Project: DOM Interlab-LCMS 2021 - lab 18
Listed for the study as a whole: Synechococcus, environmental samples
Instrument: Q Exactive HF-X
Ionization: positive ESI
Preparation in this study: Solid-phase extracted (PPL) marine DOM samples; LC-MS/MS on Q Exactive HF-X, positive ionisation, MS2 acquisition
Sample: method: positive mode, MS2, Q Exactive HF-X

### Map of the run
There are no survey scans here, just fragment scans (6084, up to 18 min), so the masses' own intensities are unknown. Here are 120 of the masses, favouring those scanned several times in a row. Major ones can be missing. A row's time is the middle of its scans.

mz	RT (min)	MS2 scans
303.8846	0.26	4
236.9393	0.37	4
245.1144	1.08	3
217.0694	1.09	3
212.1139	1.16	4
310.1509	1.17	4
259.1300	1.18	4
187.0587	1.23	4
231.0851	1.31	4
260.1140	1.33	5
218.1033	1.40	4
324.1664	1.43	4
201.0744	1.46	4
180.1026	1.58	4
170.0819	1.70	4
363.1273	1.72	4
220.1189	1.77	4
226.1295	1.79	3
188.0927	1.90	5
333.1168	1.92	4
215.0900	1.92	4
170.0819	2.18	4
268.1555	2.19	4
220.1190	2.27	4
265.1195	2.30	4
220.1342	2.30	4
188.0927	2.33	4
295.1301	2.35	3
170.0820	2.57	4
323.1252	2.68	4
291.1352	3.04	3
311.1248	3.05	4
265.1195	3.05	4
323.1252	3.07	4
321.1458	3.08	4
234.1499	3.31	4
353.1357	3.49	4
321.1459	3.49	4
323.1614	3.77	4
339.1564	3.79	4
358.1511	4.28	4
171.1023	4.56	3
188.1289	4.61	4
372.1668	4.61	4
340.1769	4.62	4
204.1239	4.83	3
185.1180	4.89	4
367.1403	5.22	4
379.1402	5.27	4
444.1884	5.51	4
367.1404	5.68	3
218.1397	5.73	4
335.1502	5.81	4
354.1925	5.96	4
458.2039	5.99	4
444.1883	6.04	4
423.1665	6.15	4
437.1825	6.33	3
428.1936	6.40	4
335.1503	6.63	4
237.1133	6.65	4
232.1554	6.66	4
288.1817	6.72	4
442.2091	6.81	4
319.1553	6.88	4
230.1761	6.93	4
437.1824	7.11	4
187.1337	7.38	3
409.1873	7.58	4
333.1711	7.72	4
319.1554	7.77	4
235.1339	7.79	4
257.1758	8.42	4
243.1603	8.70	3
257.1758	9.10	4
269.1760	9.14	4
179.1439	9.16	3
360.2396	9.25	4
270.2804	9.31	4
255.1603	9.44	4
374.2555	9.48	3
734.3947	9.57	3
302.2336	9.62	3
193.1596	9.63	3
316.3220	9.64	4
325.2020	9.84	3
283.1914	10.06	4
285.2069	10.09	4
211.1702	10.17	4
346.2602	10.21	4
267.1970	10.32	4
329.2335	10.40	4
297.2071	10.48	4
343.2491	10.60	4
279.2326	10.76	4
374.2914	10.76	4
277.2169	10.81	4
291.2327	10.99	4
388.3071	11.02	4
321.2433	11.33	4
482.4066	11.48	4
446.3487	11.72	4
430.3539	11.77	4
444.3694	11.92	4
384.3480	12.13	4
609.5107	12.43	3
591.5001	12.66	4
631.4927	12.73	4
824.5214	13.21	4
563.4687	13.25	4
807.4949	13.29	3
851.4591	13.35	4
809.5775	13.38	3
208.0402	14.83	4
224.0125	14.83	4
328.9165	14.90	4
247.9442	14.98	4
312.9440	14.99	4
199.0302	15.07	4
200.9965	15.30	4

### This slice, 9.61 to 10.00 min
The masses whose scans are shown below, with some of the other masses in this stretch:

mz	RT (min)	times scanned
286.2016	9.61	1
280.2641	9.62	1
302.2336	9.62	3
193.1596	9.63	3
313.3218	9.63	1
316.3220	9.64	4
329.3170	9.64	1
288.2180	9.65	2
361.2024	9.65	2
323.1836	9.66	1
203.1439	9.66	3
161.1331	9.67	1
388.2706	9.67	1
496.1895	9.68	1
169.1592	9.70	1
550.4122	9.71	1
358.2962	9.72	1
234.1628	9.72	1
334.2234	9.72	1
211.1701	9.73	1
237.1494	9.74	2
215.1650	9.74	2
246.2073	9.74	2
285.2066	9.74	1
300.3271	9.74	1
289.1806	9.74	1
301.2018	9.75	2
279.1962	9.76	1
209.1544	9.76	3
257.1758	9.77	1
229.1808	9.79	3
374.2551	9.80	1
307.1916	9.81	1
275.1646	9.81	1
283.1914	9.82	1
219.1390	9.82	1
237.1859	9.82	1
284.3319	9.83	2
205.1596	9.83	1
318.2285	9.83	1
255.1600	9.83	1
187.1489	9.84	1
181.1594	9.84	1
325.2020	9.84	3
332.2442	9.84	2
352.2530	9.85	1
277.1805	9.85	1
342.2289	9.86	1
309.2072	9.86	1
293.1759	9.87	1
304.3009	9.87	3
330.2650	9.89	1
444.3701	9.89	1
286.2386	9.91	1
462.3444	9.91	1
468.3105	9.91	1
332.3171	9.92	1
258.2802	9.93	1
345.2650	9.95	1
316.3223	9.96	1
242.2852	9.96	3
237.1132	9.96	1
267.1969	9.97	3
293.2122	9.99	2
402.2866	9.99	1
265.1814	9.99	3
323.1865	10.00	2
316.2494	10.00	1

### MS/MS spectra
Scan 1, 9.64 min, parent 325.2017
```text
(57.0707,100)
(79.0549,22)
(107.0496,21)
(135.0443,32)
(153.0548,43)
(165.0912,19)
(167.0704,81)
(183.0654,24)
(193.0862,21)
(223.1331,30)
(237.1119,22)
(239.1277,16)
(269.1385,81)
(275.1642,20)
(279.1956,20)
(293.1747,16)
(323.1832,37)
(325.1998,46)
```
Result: The ion is C18H29O5+. Estimated probability 0.99.
Annotated peaks:
  325.1998 C18H29O5+ precursor
  293.1747 C17H25O4+
  279.1956 C17H27O3+
  275.1642 C17H23O3+
  269.1385 C14H21O5+
  239.1277 C13H19O4+
  237.1119 C13H17O4+
  223.1331 C13H19O3+
  193.0862 C11H13O3+
  183.0654 C9H11O4+
  167.0704 C9H11O3+
  165.0912 C10H13O2+
  153.0548 C8H9O3+
  135.0443 C8H7O2+
  107.0496 C7H7O+
  79.0549 C6H7+
  57.0707 C4H9+

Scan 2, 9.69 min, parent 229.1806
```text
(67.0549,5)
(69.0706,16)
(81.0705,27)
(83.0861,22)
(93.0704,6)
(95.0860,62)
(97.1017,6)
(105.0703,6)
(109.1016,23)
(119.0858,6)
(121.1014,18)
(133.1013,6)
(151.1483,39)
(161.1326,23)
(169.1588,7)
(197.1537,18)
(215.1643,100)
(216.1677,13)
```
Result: C13H25O3+; most likely C13H24O3 as [M+H]+. No structure assigned. Estimated probability 0.98. Class: Fatty Acyls.
Annotated peaks:
  215.1643 C12H23O3+
  197.1537 C12H21O2+
  169.1588 C11H21O+
  161.1326 C12H17+
  151.1483 C11H19+
  133.1013 C10H13+
  121.1014 C9H13+
  119.0858 C9H11+
  109.1016 C8H13+
  105.0703 C8H9+
  97.1017 C7H13+
  95.0860 C7H11+
  93.0704 C7H9+
  83.0861 C6H11+
  81.0705 C6H9+
  69.0706 C5H9+
  67.0549 C5H7+

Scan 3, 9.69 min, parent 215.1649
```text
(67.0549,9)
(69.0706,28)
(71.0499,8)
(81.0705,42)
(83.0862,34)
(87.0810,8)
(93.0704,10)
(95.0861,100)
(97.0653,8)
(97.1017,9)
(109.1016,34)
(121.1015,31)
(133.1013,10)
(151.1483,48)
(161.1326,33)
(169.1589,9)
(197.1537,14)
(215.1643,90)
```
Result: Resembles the [M+H-H2O]+ spectrum of Dodecanedioic acid (O=C(O)CCCCCCCCCCC(=O)O, m/z 213.1485); the precursor differs by +H2. That gives C12H23O3+. The link is tentative.
Annotated peaks:
  215.1643 C12H23O3+ precursor
  169.1589 C11H21O+
  161.1326 C12H17+
  151.1483 C11H19+
  133.1013 C10H13+
  121.1015 C9H13+
  109.1016 C8H13+
  97.1017 C7H13+
  97.0653 C6H9O+
  95.0861 C7H11+
  93.0704 C7H9+
  87.0810 C5H11O+
  83.0862 C6H11+
  81.0705 C6H9+
  71.0499 C4H7O+
  69.0706 C5H9+
  67.0549 C5H7+

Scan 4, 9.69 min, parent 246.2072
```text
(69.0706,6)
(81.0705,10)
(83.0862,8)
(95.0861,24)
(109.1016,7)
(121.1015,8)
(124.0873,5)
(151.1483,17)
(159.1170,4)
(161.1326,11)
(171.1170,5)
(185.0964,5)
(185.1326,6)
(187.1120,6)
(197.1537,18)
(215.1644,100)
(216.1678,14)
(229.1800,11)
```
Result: Comes out with scan 2, and together they fit one molecule, C13H24O3, as [M+H]+ there and [M+NH4]+ here. That would make the ion C13H28NO3+.
Possible structures for C13H24O3 [M+NH4]+ (probability):
  0.12 methyl 11-oxododecanoate, COC(=O)CCCCCCCCCC(C)=O
  0.88 something else
Annotated peaks:
  229.1800 C13H25O3+
  215.1644 C12H23O3+
  197.1537 C12H21O2+
  161.1326 C12H17+
  151.1483 C11H19+
  121.1015 C9H13+
  109.1016 C8H13+
  95.0861 C7H11+
  83.0862 C6H11+
  81.0705 C6H9+
  69.0706 C5H9+

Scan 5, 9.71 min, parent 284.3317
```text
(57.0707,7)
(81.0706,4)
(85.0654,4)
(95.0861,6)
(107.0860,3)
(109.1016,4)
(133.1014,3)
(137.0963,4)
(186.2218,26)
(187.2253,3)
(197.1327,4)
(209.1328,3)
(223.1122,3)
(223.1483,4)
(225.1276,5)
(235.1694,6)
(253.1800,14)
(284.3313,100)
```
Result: Ion formula probably C19H42N+.

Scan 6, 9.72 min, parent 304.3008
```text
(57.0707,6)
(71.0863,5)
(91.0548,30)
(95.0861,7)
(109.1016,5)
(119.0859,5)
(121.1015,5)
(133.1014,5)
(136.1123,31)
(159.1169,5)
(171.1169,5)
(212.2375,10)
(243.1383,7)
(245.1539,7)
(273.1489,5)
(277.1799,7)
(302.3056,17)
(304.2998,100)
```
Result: The ion is C21H38N+. Estimated probability 0.96.
Annotated peaks:
  304.2998 C21H38N+ precursor
  212.2375 C14H30N+
  159.1169 C12H15+
  136.1123 C9H14N+
  133.1014 C10H13+
  121.1015 C9H13+
  119.0859 C9H11+
  109.1016 C8H13+
  95.0861 C7H11+
  91.0548 C7H7+
  71.0863 C5H11+
  57.0707 C4H9+

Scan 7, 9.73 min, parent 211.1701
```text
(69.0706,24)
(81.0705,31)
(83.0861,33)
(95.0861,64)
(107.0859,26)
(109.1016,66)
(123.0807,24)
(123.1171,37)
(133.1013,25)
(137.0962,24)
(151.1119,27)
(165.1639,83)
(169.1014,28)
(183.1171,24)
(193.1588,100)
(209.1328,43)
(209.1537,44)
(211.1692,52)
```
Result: The ion is C13H23O2+. Estimated probability 1.00.
Annotated peaks:
  211.1692 C13H23O2+ precursor
  193.1588 C13H21O+
  165.1639 C12H21+
  151.1119 C10H15O+
  137.0962 C9H13O+
  133.1013 C10H13+
  123.1171 C9H15+
  123.0807 C8H11O+
  109.1016 C8H13+
  107.0859 C8H11+
  95.0861 C7H11+
  83.0861 C6H11+
  81.0705 C6H9+
  69.0706 C5H9+

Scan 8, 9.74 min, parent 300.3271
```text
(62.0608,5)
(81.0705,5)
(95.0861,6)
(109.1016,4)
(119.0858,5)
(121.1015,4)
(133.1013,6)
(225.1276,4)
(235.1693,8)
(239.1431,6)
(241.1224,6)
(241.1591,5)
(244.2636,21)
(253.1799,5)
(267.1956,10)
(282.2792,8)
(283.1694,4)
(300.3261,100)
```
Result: Neutral losses: C4H8 to 244.2636. Small ions: 95.0861 C7H11+, 81.0705 C6H9+, 62.0608 C2H8NO+.

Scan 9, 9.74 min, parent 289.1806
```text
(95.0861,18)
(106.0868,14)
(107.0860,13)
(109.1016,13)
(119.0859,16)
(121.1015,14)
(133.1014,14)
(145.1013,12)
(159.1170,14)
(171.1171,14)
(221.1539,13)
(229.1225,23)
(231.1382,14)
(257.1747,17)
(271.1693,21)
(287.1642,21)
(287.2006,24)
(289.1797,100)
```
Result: C18H25O3+; most likely C18H24O3 as [M+H]+. No structure assigned. Estimated probability 0.83.
Annotated peaks:
  289.1797 C18H25O3+ precursor
  271.1693 C18H23O2+
  231.1382 C15H19O2+
  229.1225 C15H17O2+
  221.1539 C14H21O2+
  171.1171 C13H15+
  159.1170 C12H15+
  145.1013 C11H13+
  133.1014 C10H13+
  121.1015 C9H13+
  119.0859 C9H11+
  109.1016 C8H13+
  107.0860 C8H11+
  95.0861 C7H11+

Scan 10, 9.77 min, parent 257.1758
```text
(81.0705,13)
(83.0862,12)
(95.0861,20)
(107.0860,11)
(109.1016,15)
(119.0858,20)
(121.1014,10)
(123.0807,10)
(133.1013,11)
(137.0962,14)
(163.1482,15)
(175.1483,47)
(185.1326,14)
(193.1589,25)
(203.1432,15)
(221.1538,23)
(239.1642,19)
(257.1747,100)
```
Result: The ion is C14H25O4+. Estimated probability 1.00. Class: Fatty Acyls.
Annotated peaks:
  257.1747 C14H25O4+ precursor
  239.1642 C14H23O3+
  221.1538 C14H21O2+
  203.1432 C14H19O+
  193.1589 C13H21O+
  185.1326 C14H17+
  175.1483 C13H19+
  163.1482 C12H19+
  137.0962 C9H13O+
  133.1013 C10H13+
  123.0807 C8H11O+
  121.1014 C9H13+
  119.0858 C9H11+
  109.1016 C8H13+
  107.0860 C8H11+
  95.0861 C7H11+
  83.0862 C6H11+
  81.0705 C6H9+

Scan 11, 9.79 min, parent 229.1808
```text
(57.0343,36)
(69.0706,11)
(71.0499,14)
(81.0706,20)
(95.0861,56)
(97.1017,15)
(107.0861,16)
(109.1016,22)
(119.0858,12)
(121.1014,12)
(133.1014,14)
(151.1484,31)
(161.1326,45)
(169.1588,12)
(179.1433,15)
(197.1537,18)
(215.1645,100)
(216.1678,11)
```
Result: C13H25O3+; most likely C13H24O3 as [M+H]+. No structure assigned. Estimated probability 0.95. Class: Fatty Acyls.
Annotated peaks:
  215.1645 C12H23O3+
  197.1537 C12H21O2+
  179.1433 C12H19O+
  169.1588 C11H21O+
  161.1326 C12H17+
  151.1484 C11H19+
  133.1014 C10H13+
  121.1014 C9H13+
  119.0858 C9H11+
  109.1016 C8H13+
  107.0861 C8H11+
  97.1017 C7H13+
  95.0861 C7H11+
  81.0706 C6H9+
  71.0499 C4H7O+
  69.0706 C5H9+
  57.0343 C3H5O+

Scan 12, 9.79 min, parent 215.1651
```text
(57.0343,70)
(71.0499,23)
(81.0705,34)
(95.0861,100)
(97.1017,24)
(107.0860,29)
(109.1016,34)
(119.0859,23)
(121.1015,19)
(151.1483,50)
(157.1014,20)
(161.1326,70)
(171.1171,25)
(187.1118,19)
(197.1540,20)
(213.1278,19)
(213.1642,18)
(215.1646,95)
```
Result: The ion is C12H23O3+. Estimated probability 1.00.
Annotated peaks:
  215.1646 C12H23O3+ precursor
  197.1540 C12H21O2+
  161.1326 C12H17+
  151.1483 C11H19+
  121.1015 C9H13+
  119.0859 C9H11+
  109.1016 C8H13+
  107.0860 C8H11+
  97.1017 C7H13+
  95.0861 C7H11+
  81.0705 C6H9+
  71.0499 C4H7O+
  57.0343 C3H5O+

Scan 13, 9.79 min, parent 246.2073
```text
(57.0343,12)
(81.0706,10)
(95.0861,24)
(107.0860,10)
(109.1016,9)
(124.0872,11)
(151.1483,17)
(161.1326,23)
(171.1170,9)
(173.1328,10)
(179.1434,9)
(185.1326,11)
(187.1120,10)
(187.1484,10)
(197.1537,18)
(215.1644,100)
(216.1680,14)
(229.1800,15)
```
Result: Appears at about the same time as scan 2, and the two masses fit one molecule, C13H24O3, as [M+H]+ there and [M+NH4]+ here. So this ion is probably C13H28NO3+.
Annotated peaks:
  229.1800 C13H25O3+
  215.1644 C12H23O3+
  197.1537 C12H21O2+
  179.1434 C12H19O+
  161.1326 C12H17+
  151.1483 C11H19+
  109.1016 C8H13+
  107.0860 C8H11+
  95.0861 C7H11+
  81.0706 C6H9+
  57.0343 C3H5O+

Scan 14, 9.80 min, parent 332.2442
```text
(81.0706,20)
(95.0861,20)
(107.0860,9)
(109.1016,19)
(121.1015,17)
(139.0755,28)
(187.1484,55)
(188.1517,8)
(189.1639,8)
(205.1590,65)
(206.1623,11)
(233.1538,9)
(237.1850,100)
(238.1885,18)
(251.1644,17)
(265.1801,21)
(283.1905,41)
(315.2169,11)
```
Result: The ion is C17H34NO5+. Estimated probability 1.00.
Annotated peaks:
  315.2169 C17H31O5+
  283.1905 C16H27O4+
  265.1801 C16H25O3+
  251.1644 C15H23O3+
  237.1850 C15H25O2+
  233.1538 C15H21O2+
  205.1590 C14H21O+
  189.1639 C14H21+
  187.1484 C14H19+
  139.0755 C8H11O2+
  121.1015 C9H13+
  109.1016 C8H13+
  107.0860 C8H11+
  95.0861 C7H11+
  81.0706 C6H9+

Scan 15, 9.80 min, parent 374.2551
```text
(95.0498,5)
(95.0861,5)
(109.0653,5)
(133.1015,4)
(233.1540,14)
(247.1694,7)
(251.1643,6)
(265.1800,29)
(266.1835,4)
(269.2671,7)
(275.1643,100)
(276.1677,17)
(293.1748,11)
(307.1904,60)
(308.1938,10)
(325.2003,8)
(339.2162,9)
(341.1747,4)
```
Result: C19H36NO6+; most likely C19H32O6 as [M+NH4]+. No structure assigned. Estimated probability 0.97.
Annotated peaks:
  339.2162 C19H31O5+
  307.1904 C18H27O4+
  293.1748 C17H25O4+
  275.1643 C17H23O3+
  265.1800 C16H25O3+
  247.1694 C16H23O2+
  133.1015 C10H13+
  109.0653 C7H9O+
  95.0861 C7H11+
  95.0498 C6H7O+

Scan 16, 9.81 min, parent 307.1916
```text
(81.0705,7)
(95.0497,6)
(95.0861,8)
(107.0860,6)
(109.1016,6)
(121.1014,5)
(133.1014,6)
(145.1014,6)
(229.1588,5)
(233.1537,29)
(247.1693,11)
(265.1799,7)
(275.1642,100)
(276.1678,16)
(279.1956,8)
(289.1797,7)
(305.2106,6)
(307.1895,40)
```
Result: The ion is C18H27O4+. Estimated probability 1.00.
Annotated peaks:
  307.1895 C18H27O4+ precursor
  289.1797 C18H25O3+
  279.1956 C17H27O3+
  275.1642 C17H23O3+
  265.1799 C16H25O3+
  247.1693 C16H23O2+
  233.1537 C15H21O2+
  229.1588 C16H21O+
  145.1014 C11H13+
  133.1014 C10H13+
  121.1014 C9H13+
  109.1016 C8H13+
  107.0860 C8H11+
  95.0861 C7H11+
  95.0497 C6H7O+
  81.0705 C6H9+

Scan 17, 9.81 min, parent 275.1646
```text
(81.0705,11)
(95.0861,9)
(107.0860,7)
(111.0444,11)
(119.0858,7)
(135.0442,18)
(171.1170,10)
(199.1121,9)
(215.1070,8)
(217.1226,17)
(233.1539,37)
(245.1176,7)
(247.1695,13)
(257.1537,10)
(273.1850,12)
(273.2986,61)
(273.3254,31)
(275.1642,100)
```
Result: Ion formula probably C15H24NaO3+. This ion alone may not settle the call.

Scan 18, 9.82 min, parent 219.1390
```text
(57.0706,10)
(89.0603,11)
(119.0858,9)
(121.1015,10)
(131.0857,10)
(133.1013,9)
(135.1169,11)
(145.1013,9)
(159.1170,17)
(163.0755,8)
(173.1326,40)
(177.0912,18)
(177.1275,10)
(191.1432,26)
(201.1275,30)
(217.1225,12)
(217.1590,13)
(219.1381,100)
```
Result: The ion is C14H19O2+. Estimated probability 1.00.
Annotated peaks:
  219.1381 C14H19O2+ precursor
  201.1275 C14H17O+
  191.1432 C13H19O+
  177.1275 C12H17O+
  177.0912 C11H13O2+
  173.1326 C13H17+
  163.0755 C10H11O2+
  159.1170 C12H15+
  145.1013 C11H13+
  135.1169 C10H15+
  133.1013 C10H13+
  131.0857 C10H11+
  121.1015 C9H13+
  119.0858 C9H11+
  57.0706 C4H9+

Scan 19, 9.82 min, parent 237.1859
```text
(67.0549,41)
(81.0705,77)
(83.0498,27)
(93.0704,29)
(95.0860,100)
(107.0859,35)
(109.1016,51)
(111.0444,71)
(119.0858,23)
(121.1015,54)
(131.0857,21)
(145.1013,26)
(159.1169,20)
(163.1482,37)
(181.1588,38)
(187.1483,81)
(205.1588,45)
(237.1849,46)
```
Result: The ion is C15H25O2+. Estimated probability 1.00.
Annotated peaks:
  237.1849 C15H25O2+ precursor
  205.1588 C14H21O+
  187.1483 C14H19+
  181.1588 C12H21O+
  163.1482 C12H19+
  159.1169 C12H15+
  121.1015 C9H13+
  119.0858 C9H11+
  111.0444 C6H7O2+
  109.1016 C8H13+
  107.0859 C8H11+
  95.0860 C7H11+
  93.0704 C7H9+
  83.0498 C5H7O+
  81.0705 C6H9+
  67.0549 C5H7+

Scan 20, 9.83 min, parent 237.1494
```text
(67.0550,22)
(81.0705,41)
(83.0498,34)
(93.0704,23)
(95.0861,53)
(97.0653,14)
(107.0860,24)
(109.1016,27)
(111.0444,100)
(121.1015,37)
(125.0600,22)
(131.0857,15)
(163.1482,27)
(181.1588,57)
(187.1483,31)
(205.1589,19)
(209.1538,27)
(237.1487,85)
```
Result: The ion is C14H21O3+. Estimated probability 1.00.
Annotated peaks:
  237.1487 C14H21O3+ precursor
  209.1538 C13H21O2+
  181.1588 C12H21O+
  163.1482 C12H19+
  131.0857 C10H11+
  125.0600 C7H9O2+
  121.1015 C9H13+
  111.0444 C6H7O2+
  109.1016 C8H13+
  107.0860 C8H11+
  97.0653 C6H9O+
  95.0861 C7H11+
  93.0704 C7H9+
  83.0498 C5H7O+
  81.0705 C6H9+
  67.0550 C5H7+

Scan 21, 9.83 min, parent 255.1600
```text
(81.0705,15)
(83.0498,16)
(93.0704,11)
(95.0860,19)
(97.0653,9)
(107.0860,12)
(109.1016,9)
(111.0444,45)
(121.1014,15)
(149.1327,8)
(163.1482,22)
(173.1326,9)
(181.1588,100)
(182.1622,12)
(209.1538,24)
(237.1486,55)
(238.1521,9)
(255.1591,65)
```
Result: The ion is C14H23O4+. Estimated probability 1.00.
Annotated peaks:
  255.1591 C14H23O4+ precursor
  237.1486 C14H21O3+
  209.1538 C13H21O2+
  181.1588 C12H21O+
  173.1326 C13H17+
  163.1482 C12H19+
  149.1327 C11H17+
  121.1014 C9H13+
  111.0444 C6H7O2+
  109.1016 C8H13+
  107.0860 C8H11+
  97.0653 C6H9O+
  95.0860 C7H11+
  93.0704 C7H9+
  83.0498 C5H7O+
  81.0705 C6H9+

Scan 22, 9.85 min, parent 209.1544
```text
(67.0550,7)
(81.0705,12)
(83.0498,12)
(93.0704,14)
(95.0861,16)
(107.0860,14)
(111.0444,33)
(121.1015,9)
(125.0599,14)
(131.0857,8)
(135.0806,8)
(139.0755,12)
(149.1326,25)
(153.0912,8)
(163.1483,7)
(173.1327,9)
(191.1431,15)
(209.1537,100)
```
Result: The ion is C13H21O2+. Estimated probability 1.00.
Annotated peaks:
  209.1537 C13H21O2+ precursor
  191.1431 C13H19O+
  173.1327 C13H17+
  163.1483 C12H19+
  153.0912 C9H13O2+
  149.1326 C11H17+
  139.0755 C8H11O2+
  135.0806 C9H11O+
  131.0857 C10H11+
  125.0599 C7H9O2+
  121.1015 C9H13+
  111.0444 C6H7O2+
  107.0860 C8H11+
  95.0861 C7H11+
  93.0704 C7H9+
  83.0498 C5H7O+
  81.0705 C6H9+
  67.0550 C5H7+

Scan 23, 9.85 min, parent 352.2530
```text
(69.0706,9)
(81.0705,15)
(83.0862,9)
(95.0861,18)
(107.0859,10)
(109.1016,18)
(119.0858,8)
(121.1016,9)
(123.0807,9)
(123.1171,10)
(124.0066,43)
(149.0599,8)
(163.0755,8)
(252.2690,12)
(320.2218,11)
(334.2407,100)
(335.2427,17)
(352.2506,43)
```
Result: Formula candidates: C17H38NO4S+ 0.89. Top candidate: [M+H]+ of C17H37NO4S. Assuming C17H38NO4S+: fragment formulas: 334.2407 C17H36NO3S+, 252.2690 C17H34N+, 124.0066 C2H6NO3S+, 123.1171 C9H15+, 123.0807 C8H11O+, 121.1016 C9H13+, 119.0858 C9H11+, 109.1016 C8H13+, 107.0859 C8H11+, 95.0861 C7H11+, 83.0862 C6H11+, 81.0705 C6H9+, 69.0706 C5H9+.

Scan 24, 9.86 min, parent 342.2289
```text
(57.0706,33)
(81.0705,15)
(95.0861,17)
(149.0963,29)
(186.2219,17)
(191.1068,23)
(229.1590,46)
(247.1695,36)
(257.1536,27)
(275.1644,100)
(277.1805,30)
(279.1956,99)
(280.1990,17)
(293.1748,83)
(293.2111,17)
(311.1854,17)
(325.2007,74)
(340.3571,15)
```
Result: C18H32NO5+; most likely C18H28O5 as [M+NH4]+. No structure assigned. Estimated probability 0.94.
Annotated peaks:
  325.2007 C18H29O5+
  311.1854 C17H27O5+
  293.1748 C17H25O4+
  279.1956 C17H27O3+
  277.1805 C17H25O3+
  275.1644 C17H23O3+
  257.1536 C17H21O2+
  247.1695 C16H23O2+
  229.1590 C16H21O+
  186.2219 C12H28N+
  149.0963 C10H13O+
  95.0861 C7H11+
  81.0705 C6H9+
  57.0706 C4H9+

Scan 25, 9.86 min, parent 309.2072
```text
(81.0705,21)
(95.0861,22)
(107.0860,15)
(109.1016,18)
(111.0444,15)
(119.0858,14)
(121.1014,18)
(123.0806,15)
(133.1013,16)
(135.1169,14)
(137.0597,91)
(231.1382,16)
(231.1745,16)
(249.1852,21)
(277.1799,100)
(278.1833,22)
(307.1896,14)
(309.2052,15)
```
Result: The ion is C18H29O4+. Estimated probability 0.98.
Annotated peaks:
  309.2052 C18H29O4+ precursor
  277.1799 C17H25O3+
  249.1852 C16H25O2+
  231.1745 C16H23O+
  231.1382 C15H19O2+
  137.0597 C8H9O2+
  135.1169 C10H15+
  133.1013 C10H13+
  123.0806 C8H11O+
  121.1014 C9H13+
  119.0858 C9H11+
  111.0444 C6H7O2+
  109.1016 C8H13+
  107.0860 C8H11+
  95.0861 C7H11+
  81.0705 C6H9+

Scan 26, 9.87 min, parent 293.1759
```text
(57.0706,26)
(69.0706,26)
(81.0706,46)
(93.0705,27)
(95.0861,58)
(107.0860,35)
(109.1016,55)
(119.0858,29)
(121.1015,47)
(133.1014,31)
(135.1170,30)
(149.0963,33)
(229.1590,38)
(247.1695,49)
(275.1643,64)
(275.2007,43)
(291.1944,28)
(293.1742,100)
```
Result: The ion is C17H25O4+. Estimated probability 1.00.
Annotated peaks:
  293.1742 C17H25O4+ precursor
  275.1643 C17H23O3+
  247.1695 C16H23O2+
  229.1590 C16H21O+
  149.0963 C10H13O+
  135.1170 C10H15+
  133.1014 C10H13+
  121.1015 C9H13+
  119.0858 C9H11+
  109.1016 C8H13+
  107.0860 C8H11+
  95.0861 C7H11+
  93.0705 C7H9+
  81.0706 C6H9+
  69.0706 C5H9+
  57.0706 C4H9+

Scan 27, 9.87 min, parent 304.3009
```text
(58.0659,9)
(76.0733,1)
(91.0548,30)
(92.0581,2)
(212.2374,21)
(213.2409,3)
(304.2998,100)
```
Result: The ion is C21H38N+. Estimated probability 1.00. Class: Benzene and substituted derivatives.
Annotated peaks:
  304.2998 C21H38N+ precursor
  212.2374 C14H30N+
  91.0548 C7H7+
  58.0659 C3H8N+

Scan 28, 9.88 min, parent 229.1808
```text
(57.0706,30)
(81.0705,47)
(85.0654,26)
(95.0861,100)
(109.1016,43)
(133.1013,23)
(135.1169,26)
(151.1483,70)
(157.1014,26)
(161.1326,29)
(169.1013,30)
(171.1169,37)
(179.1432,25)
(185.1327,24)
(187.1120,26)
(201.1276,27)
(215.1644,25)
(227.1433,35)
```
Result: C13H25O3+; most likely C13H24O3 as [M+H]+. No structure assigned. Estimated probability 0.90.
Annotated peaks:
  215.1644 C12H23O3+
  179.1432 C12H19O+
  161.1326 C12H17+
  151.1483 C11H19+
  135.1169 C10H15+
  133.1013 C10H13+
  109.1016 C8H13+
  95.0861 C7H11+
  85.0654 C5H9O+
  81.0705 C6H9+
  57.0706 C4H9+

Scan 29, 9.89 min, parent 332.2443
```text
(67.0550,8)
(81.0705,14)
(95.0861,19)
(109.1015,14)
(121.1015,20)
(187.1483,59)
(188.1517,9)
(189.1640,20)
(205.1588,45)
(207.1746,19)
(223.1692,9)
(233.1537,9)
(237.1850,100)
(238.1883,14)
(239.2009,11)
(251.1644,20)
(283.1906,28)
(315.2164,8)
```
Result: The ion is C17H34NO5+. Estimated probability 1.00.
Annotated peaks:
  315.2164 C17H31O5+
  283.1906 C16H27O4+
  251.1644 C15H23O3+
  239.2009 C15H27O2+
  237.1850 C15H25O2+
  233.1537 C15H21O2+
  223.1692 C14H23O2+
  207.1746 C14H23O+
  205.1588 C14H21O+
  189.1640 C14H21+
  187.1483 C14H19+
  121.1015 C9H13+
  109.1015 C8H13+
  95.0861 C7H11+
  81.0705 C6H9+
  67.0550 C5H7+

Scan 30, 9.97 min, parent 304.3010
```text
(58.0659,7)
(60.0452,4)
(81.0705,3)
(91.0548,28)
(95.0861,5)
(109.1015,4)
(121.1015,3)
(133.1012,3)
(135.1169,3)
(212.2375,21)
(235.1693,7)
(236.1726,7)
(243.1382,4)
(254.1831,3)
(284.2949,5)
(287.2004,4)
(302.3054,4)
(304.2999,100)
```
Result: [M]+ of C21H38N; a weak lead is Benzododecinium, CCCCCCCCCCCC[N+](C)(C)Cc1ccccc1 or something close to it. Estimated probability 0.62. Class: Benzene and substituted derivatives.
Annotated peaks:
  304.2999 C21H38N+ precursor
  212.2375 C14H30N+
  135.1169 C10H15+
  133.1012 C10H13+
  121.1015 C9H13+
  109.1015 C8H13+
  95.0861 C7H11+
  91.0548 C7H7+
  81.0705 C6H9+
  58.0659 C3H8N+

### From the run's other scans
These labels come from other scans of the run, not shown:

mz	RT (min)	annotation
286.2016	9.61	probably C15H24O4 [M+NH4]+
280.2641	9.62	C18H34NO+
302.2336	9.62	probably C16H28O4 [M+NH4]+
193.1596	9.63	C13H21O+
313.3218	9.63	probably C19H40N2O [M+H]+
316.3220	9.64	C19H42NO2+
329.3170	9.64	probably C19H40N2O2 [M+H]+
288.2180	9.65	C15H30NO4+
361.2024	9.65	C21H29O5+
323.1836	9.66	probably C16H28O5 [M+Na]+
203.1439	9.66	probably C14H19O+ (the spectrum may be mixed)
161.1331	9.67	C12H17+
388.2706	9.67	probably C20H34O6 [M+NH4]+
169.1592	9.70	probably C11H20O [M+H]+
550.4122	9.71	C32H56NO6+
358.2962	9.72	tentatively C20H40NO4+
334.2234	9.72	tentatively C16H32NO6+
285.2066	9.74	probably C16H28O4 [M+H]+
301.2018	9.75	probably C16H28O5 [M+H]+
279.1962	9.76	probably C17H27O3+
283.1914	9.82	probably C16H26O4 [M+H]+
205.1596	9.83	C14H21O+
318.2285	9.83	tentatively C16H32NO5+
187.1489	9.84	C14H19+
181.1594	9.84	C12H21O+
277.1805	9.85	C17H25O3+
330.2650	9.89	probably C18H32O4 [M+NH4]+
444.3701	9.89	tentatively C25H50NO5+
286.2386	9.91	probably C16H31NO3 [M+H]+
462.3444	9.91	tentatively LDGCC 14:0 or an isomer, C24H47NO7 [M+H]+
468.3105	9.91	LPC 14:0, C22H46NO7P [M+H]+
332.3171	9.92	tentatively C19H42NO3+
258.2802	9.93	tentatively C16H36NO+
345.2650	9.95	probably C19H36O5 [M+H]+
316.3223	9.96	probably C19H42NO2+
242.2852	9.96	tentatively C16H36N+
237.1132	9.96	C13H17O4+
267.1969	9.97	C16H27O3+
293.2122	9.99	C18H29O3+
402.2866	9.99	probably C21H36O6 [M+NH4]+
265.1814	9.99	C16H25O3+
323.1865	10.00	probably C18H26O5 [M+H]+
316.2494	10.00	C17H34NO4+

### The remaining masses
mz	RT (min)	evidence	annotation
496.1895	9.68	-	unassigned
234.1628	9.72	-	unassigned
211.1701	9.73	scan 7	C13H23O2+
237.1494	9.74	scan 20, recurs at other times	C14H21O3+ (perhaps background, or a peak's tail)
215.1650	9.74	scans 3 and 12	C12H23O3+
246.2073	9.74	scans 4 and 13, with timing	probably [M+NH4]+ of the molecule that gives 229.1808 (C13H24O3)
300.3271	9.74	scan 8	unassigned
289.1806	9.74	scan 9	probably C18H24O3 [M+H]+
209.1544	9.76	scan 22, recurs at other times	C13H21O2+ (perhaps background, or a peak's tail)
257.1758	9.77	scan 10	C14H25O4+
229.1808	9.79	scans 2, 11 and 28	probably C13H24O3 [M+H]+
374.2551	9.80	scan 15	probably C19H32O6 [M+NH4]+
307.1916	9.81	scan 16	C18H27O4+
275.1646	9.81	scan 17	tentatively C15H24NaO3+
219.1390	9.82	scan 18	C14H19O2+
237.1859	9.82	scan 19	C15H25O2+
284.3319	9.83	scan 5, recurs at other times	tentatively C19H42N+ (perhaps background, or a peak's tail)
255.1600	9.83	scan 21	C14H23O4+
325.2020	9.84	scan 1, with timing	probably [M+H]+ of the molecule that gives 342.2289 (C18H28O5)
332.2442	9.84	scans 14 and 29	C17H34NO5+
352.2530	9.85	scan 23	unassigned
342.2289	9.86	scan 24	probably C18H28O5 [M+NH4]+
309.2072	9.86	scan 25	C18H29O4+
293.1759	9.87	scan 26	C17H25O4+
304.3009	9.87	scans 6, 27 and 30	tentatively Benzododecinium or an isomer, C21H38N [M]+, usually a lab contaminant

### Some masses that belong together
- At 9.79 min, 2 masses probably come from one molecule, C13H24O3: 229.1808 [M+H]+ and 246.2073 [M+NH4]+.
- At 9.86 min, 2 masses probably come from one molecule, C18H28O5: 342.2289 [M+NH4]+ and 325.2020 [M+H]+.